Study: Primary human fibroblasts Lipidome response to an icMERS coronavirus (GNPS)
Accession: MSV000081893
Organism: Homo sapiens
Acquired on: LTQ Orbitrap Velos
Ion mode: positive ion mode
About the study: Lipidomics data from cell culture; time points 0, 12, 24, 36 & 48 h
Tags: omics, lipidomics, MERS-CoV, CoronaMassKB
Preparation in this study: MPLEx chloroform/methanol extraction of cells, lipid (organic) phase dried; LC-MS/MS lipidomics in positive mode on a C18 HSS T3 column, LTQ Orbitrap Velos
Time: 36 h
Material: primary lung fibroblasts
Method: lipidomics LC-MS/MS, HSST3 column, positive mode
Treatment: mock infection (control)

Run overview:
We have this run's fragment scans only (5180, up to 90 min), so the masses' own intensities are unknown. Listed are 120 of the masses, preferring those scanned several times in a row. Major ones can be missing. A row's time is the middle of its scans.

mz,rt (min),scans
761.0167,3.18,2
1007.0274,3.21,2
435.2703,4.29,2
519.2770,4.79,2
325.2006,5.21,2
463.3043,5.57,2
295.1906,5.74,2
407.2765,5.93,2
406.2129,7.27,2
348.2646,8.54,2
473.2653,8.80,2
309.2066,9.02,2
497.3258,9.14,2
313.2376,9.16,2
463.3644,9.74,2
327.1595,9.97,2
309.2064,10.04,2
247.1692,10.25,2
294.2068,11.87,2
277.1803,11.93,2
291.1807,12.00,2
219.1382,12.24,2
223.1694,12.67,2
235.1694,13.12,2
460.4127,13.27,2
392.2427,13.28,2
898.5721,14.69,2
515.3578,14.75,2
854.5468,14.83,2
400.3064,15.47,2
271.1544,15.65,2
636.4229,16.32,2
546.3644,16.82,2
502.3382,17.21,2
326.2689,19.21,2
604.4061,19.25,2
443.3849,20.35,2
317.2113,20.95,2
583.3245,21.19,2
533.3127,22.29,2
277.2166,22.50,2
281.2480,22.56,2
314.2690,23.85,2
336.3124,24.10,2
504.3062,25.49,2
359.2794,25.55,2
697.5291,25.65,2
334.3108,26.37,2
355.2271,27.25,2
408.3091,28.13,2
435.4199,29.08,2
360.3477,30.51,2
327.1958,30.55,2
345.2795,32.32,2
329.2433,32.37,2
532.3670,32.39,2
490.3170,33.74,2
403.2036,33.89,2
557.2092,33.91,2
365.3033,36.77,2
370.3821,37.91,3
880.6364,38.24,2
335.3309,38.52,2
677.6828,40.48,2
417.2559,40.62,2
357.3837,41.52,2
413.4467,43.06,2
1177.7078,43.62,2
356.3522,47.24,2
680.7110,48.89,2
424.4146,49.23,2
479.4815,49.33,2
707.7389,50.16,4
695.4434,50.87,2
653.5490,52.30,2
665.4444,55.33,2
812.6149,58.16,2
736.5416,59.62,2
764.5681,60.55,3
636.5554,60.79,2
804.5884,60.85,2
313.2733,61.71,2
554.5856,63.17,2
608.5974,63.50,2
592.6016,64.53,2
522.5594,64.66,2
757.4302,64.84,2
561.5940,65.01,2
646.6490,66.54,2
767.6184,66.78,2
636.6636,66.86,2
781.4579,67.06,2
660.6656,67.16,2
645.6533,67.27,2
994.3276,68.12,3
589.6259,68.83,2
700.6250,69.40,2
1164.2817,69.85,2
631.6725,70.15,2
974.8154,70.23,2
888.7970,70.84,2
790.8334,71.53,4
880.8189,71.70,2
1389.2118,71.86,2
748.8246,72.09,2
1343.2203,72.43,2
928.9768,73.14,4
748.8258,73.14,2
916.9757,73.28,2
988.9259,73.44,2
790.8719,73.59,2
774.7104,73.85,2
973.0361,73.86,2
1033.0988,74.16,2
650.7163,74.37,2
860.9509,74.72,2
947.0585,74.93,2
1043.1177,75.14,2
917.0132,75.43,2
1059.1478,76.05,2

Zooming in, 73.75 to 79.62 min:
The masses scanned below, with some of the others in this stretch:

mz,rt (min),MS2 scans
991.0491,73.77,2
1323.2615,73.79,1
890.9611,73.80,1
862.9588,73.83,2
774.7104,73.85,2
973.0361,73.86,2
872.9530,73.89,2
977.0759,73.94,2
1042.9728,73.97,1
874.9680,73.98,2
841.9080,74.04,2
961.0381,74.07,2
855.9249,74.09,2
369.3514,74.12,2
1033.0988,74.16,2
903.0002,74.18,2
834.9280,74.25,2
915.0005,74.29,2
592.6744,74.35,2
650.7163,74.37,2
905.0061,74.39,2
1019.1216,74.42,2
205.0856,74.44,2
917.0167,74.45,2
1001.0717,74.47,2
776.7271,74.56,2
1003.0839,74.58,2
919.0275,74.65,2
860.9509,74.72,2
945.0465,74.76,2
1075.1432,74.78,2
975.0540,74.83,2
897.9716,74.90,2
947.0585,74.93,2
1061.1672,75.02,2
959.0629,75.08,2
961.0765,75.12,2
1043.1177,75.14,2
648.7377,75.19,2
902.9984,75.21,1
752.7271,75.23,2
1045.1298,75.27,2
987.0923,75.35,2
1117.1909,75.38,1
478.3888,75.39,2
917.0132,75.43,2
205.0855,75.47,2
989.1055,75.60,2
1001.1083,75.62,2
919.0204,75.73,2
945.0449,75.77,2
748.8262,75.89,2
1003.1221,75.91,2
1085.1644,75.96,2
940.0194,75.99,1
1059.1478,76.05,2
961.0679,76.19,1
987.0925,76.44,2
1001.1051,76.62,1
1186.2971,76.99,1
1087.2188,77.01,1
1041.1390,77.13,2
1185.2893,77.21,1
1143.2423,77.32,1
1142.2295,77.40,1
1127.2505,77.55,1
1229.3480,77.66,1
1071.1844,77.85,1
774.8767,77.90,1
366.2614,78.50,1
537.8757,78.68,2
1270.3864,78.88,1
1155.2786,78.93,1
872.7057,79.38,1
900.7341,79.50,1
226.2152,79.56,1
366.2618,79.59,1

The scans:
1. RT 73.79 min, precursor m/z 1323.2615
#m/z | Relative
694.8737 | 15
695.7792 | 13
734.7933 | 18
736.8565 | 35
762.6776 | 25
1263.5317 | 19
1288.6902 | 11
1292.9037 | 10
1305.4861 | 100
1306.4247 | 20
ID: Best ion formula, uncertain: C90H164NO4+. Another ion of the same compound would help confirm this. Some main peaks are unassigned, so the spectrum may be mixed.

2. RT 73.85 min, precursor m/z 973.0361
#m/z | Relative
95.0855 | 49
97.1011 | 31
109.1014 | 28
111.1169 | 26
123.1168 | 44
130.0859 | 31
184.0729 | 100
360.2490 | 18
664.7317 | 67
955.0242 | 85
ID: Neutral losses: H2O to 955.0242. By mass alone: 123.1168 C9H15+, 111.1169 C8H15+, 109.1014 C8H13+, 97.1011 C7H13+, 95.0855 C7H11+.

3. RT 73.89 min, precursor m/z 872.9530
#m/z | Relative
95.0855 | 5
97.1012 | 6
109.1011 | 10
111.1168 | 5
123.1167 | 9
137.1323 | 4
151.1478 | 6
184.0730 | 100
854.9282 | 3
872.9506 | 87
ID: By mass alone: 151.1478 C11H19+, 123.1167 C9H15+, 111.1168 C8H15+, 109.1011 C8H13+, 97.1012 C7H13+, 95.0855 C7H11+.

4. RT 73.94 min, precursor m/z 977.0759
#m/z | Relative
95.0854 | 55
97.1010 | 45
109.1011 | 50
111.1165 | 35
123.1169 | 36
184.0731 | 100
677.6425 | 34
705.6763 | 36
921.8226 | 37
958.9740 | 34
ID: By mass alone: 123.1169 C9H15+, 111.1165 C8H15+, 109.1011 C8H13+, 97.1010 C7H13+, 95.0854 C7H11+.

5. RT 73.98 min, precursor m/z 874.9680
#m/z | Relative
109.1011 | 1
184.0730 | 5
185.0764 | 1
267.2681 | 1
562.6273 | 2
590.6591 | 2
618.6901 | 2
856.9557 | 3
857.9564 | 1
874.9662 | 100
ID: Neutral losses: H2O to 856.9557. By mass alone: 109.1011 C8H13+.

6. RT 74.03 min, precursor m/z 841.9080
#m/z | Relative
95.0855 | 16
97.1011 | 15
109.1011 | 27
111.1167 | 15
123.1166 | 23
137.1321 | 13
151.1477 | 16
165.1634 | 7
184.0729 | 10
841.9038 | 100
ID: By mass alone: 165.1634 C12H21+, 151.1477 C11H19+, 137.1321 C10H17+, 123.1166 C9H15+, 111.1167 C8H15+, 109.1011 C8H13+, 97.1011 C7H13+, 95.0855 C7H11+.

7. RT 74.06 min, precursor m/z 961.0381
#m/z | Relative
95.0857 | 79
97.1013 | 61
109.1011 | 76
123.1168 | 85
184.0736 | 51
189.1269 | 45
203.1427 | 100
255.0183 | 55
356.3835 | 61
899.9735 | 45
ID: By mass alone: 123.1168 C9H15+, 109.1011 C8H13+, 97.1013 C7H13+, 95.0857 C7H11+.

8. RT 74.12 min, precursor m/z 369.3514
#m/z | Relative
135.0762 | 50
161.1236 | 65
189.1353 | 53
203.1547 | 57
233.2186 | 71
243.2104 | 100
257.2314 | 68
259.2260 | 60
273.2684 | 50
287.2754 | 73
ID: Best ion formula, uncertain: C27H45+. Some main peaks are unassigned, so the spectrum may be mixed.

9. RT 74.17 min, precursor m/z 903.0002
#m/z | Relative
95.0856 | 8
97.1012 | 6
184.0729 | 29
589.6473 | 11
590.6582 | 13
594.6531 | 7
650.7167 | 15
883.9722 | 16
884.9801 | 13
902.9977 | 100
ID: By mass alone: 97.1012 C7H13+, 95.0856 C7H11+.

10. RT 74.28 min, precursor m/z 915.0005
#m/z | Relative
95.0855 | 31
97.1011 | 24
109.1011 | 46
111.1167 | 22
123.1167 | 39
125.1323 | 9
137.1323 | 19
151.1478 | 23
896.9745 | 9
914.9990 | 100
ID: By mass alone: 151.1478 C11H19+, 137.1323 C10H17+, 125.1323 C9H17+, 123.1167 C9H15+, 111.1167 C8H15+, 109.1011 C8H13+, 97.1011 C7H13+, 95.0855 C7H11+.

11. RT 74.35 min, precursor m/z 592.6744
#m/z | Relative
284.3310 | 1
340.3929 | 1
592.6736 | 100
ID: Ion formula C41H86N+; adduct and structure open. This scan alone may not settle the call. Confidence 0.94.
Annotated peaks:
- 592.6736 precursor
- 340.3929 C23H50N+
- 284.3310 C19H42N+
Chance of each structure for C41H85N [M+H]+:
- N-methyl-N-octadecyl-4-octyltetradecan-1-amine, CCCCCCCCCCCCCCCCCCN(C)CCCC(CCCCCCCC)CCCCCCCCCC: 6%
- N-methyl-N-octadecyldocosan-1-amine, CCCCCCCCCCCCCCCCCCCCCCN(C)CCCCCCCCCCCCCCCCCC: 4%
- something else: 90%

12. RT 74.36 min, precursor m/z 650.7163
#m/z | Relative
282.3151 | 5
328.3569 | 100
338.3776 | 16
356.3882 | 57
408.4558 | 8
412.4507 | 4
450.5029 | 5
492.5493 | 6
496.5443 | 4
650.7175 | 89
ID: Best ion formula, uncertain: C44H92NO+. Confidence 0.68.
Annotated peaks:
- 650.7175 precursor
- 496.5443 C33H70NO+
- 492.5493 C34H70N+
- 450.5029 C31H64N+
- 408.4558 C28H58N+
- 356.3882 C23H50NO+
- 338.3776 C23H48N+
- 328.3569 C21H46NO+
- 282.3151 C19H40N+

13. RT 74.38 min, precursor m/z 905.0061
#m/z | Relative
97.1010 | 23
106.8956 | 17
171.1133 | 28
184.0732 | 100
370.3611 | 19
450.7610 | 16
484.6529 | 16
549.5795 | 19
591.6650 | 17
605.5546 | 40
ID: By mass alone: 97.1010 C7H13+.

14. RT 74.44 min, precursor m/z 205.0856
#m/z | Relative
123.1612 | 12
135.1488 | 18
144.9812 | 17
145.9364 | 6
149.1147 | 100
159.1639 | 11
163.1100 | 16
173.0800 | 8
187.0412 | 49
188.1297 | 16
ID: Best ion formula, uncertain: C12H13O3+. This scan alone may not settle the call. Some main peaks are unassigned, so the spectrum may be mixed.

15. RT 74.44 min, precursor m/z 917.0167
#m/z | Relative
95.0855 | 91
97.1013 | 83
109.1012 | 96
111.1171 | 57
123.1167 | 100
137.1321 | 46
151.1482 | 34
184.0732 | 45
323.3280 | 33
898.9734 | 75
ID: By mass alone: 151.1482 C11H19+, 137.1321 C10H17+, 123.1167 C9H15+, 111.1171 C8H15+, 109.1012 C8H13+, 97.1013 C7H13+, 95.0855 C7H11+.

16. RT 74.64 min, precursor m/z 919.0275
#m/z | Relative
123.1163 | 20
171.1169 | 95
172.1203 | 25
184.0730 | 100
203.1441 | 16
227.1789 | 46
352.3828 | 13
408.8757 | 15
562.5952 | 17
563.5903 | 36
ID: By mass alone: 171.1169 C13H15+, 123.1163 C9H15+.

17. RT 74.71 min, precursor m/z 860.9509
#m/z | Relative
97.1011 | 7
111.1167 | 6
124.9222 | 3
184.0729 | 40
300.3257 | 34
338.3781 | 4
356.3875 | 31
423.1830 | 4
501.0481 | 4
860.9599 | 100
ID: By mass alone: 111.1167 C8H15+, 97.1011 C7H13+.

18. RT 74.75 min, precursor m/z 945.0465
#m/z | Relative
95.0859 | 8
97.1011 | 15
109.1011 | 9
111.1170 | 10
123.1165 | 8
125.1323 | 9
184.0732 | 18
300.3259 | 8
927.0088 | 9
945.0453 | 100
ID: By mass alone: 125.1323 C9H17+, 123.1165 C9H15+, 111.1170 C8H15+, 109.1011 C8H13+, 97.1011 C7H13+, 95.0859 C7H11+.

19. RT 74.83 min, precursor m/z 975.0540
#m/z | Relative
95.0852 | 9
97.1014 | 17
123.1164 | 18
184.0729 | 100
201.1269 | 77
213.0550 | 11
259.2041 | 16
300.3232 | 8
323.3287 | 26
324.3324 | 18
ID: By mass alone: 123.1164 C9H15+, 97.1014 C7H13+, 95.0852 C7H11+.

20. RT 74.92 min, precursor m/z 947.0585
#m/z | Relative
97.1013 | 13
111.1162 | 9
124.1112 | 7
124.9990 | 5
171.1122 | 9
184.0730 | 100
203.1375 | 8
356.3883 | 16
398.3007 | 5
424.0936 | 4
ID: By mass alone: 111.1162 C8H15+, 97.1013 C7H13+.

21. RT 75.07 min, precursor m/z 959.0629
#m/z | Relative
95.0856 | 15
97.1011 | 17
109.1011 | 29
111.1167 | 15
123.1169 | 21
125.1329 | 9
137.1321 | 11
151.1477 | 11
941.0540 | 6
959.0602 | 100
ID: Neutral losses: H2O to 941.0540. By mass alone: 151.1477 C11H19+, 137.1321 C10H17+, 125.1329 C9H17+, 123.1169 C9H15+, 111.1167 C8H15+, 109.1011 C8H13+, 97.1011 C7H13+, 95.0856 C7H11+.

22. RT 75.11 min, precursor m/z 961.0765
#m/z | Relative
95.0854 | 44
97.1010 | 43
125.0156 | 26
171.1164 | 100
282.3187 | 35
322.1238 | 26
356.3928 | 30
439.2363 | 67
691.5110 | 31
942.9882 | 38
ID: By mass alone: 171.1164 C13H15+, 97.1010 C7H13+, 95.0854 C7H11+.

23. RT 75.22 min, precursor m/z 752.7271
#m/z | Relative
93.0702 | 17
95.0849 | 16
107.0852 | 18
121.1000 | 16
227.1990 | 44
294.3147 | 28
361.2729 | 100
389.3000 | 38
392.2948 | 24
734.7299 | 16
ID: Best ion formula, uncertain: C51H94NO2+.

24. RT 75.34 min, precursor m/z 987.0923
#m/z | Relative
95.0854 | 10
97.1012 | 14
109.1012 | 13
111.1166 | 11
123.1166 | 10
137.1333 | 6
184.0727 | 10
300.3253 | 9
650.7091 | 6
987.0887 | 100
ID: By mass alone: 137.1333 C10H17+, 123.1166 C9H15+, 111.1166 C8H15+, 109.1012 C8H13+, 97.1012 C7H13+, 95.0854 C7H11+.

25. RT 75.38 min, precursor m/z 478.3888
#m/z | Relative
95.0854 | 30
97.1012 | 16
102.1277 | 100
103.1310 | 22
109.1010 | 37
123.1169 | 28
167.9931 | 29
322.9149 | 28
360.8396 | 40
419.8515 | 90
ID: Best ion formula, uncertain: C29H52NO4+. This scan alone may not settle the call.

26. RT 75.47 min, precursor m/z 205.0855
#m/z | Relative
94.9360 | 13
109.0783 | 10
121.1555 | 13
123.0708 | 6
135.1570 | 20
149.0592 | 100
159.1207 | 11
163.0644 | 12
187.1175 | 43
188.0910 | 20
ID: Best ion formula, uncertain: C12H13O3+. Some main peaks are unassigned, so the spectrum may be mixed.

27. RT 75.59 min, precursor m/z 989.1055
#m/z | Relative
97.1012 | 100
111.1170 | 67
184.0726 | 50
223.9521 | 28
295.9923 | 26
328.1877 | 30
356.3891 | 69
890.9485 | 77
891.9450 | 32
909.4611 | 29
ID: By mass alone: 111.1170 C8H15+, 97.1012 C7H13+.

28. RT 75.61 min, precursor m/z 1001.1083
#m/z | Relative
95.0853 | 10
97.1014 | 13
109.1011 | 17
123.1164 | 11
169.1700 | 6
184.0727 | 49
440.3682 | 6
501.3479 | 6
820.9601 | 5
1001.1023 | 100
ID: By mass alone: 169.1700 C10H21N2+, 123.1164 C9H15+, 109.1011 C8H13+, 97.1014 C7H13+, 95.0853 C7H11+.

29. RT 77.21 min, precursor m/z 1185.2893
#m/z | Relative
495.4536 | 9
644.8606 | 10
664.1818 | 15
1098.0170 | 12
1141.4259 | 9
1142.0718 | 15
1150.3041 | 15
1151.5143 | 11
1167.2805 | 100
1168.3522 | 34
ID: Best ion formula, uncertain: C54H57O30+.

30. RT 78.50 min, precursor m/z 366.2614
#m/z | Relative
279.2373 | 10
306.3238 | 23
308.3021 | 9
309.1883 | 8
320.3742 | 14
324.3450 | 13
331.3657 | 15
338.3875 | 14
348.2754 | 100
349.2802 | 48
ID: Best ion formula, uncertain: C21H36NO4+. This scan alone may not settle the call. Some main peaks are unassigned, so the spectrum may be mixed.

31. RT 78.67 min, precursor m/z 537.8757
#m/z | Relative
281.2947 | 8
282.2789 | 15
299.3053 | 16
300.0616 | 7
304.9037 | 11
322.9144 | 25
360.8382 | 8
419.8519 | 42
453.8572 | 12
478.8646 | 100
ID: Likely inorganic or metal-containing ion. Confidence 0.80.

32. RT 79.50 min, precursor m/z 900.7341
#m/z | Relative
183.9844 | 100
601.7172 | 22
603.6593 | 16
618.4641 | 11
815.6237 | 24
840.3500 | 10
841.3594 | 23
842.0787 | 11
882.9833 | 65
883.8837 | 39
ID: Best ion formula, uncertain: C52H103NO8P+. This scan alone may not settle the call.

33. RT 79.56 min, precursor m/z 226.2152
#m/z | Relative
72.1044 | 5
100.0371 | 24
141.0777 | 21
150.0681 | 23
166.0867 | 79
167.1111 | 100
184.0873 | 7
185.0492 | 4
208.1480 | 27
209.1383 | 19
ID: Best ion formula, uncertain: C14H28NO+. This scan alone may not settle the call. Some main peaks are unassigned, so the spectrum may be mixed.

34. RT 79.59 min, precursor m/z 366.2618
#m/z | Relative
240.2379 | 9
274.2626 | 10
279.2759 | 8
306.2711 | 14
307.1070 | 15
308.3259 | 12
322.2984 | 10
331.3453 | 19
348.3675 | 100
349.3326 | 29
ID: Best ion formula, uncertain: C21H36NO4+. This scan alone may not settle the call. Some main peaks are unassigned, so the spectrum may be mixed.

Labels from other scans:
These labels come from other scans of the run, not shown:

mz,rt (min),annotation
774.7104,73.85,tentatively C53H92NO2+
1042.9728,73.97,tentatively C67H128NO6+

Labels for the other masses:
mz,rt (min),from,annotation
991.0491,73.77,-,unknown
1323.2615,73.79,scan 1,tentatively C90H164NO4+ (the spectrum may be mixed)
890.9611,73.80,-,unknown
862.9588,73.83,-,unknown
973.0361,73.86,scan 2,unknown
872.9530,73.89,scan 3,unknown
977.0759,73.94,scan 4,unknown
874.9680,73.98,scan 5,unknown
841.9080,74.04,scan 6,unknown
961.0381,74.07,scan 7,unknown
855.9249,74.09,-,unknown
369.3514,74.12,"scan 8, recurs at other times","tentatively C27H45+ (the spectrum may be mixed) (perhaps background, or a peak's tail)"
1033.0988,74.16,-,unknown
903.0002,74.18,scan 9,unknown
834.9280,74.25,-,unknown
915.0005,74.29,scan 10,unknown
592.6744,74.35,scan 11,probably C41H86N+
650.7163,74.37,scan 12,tentatively C44H92NO+
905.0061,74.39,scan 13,unknown
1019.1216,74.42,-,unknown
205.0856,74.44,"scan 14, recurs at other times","tentatively C12H13O3+ (the spectrum may be mixed) (perhaps background, or a peak's tail)"
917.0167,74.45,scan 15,unknown
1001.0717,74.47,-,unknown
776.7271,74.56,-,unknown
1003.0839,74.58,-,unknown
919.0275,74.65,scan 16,unknown
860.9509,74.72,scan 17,unknown
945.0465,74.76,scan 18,unknown
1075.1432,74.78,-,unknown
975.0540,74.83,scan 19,unknown
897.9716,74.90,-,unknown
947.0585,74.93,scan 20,unknown
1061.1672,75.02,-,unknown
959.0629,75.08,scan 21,unknown
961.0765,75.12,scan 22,unknown
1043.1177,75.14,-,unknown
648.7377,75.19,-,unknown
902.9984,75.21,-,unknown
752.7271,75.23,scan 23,tentatively C51H94NO2+
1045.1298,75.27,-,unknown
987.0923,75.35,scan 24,unknown
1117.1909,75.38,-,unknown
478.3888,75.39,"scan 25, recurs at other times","tentatively C29H52NO4+ (perhaps background, or a peak's tail)"
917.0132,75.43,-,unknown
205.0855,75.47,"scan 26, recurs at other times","tentatively C12H13O3+ (the spectrum may be mixed) (perhaps background, or a peak's tail)"
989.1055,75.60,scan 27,unknown
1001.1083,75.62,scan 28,unknown
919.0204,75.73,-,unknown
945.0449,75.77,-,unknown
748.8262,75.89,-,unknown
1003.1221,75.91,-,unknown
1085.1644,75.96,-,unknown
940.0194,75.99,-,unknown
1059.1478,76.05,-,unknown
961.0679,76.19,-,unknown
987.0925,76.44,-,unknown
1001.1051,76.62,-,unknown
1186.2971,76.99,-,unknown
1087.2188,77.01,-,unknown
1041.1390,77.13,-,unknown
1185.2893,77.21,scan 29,tentatively C54H57O30+
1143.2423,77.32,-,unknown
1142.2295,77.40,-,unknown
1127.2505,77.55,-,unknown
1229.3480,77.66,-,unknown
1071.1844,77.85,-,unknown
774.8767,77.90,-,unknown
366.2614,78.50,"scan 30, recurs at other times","tentatively C21H36NO4+ (the spectrum may be mixed) (perhaps background, or a peak's tail)"
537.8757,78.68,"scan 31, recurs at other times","probably an inorganic or metal-containing ion (perhaps background, or a peak's tail)"
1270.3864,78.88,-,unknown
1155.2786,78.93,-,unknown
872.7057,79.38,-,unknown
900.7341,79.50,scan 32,tentatively C52H103NO8P+
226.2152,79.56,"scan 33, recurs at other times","tentatively C14H28NO+ (the spectrum may be mixed) (perhaps background, or a peak's tail)"
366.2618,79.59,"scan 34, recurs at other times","tentatively C21H36NO4+ (the spectrum may be mixed) (perhaps background, or a peak's tail)"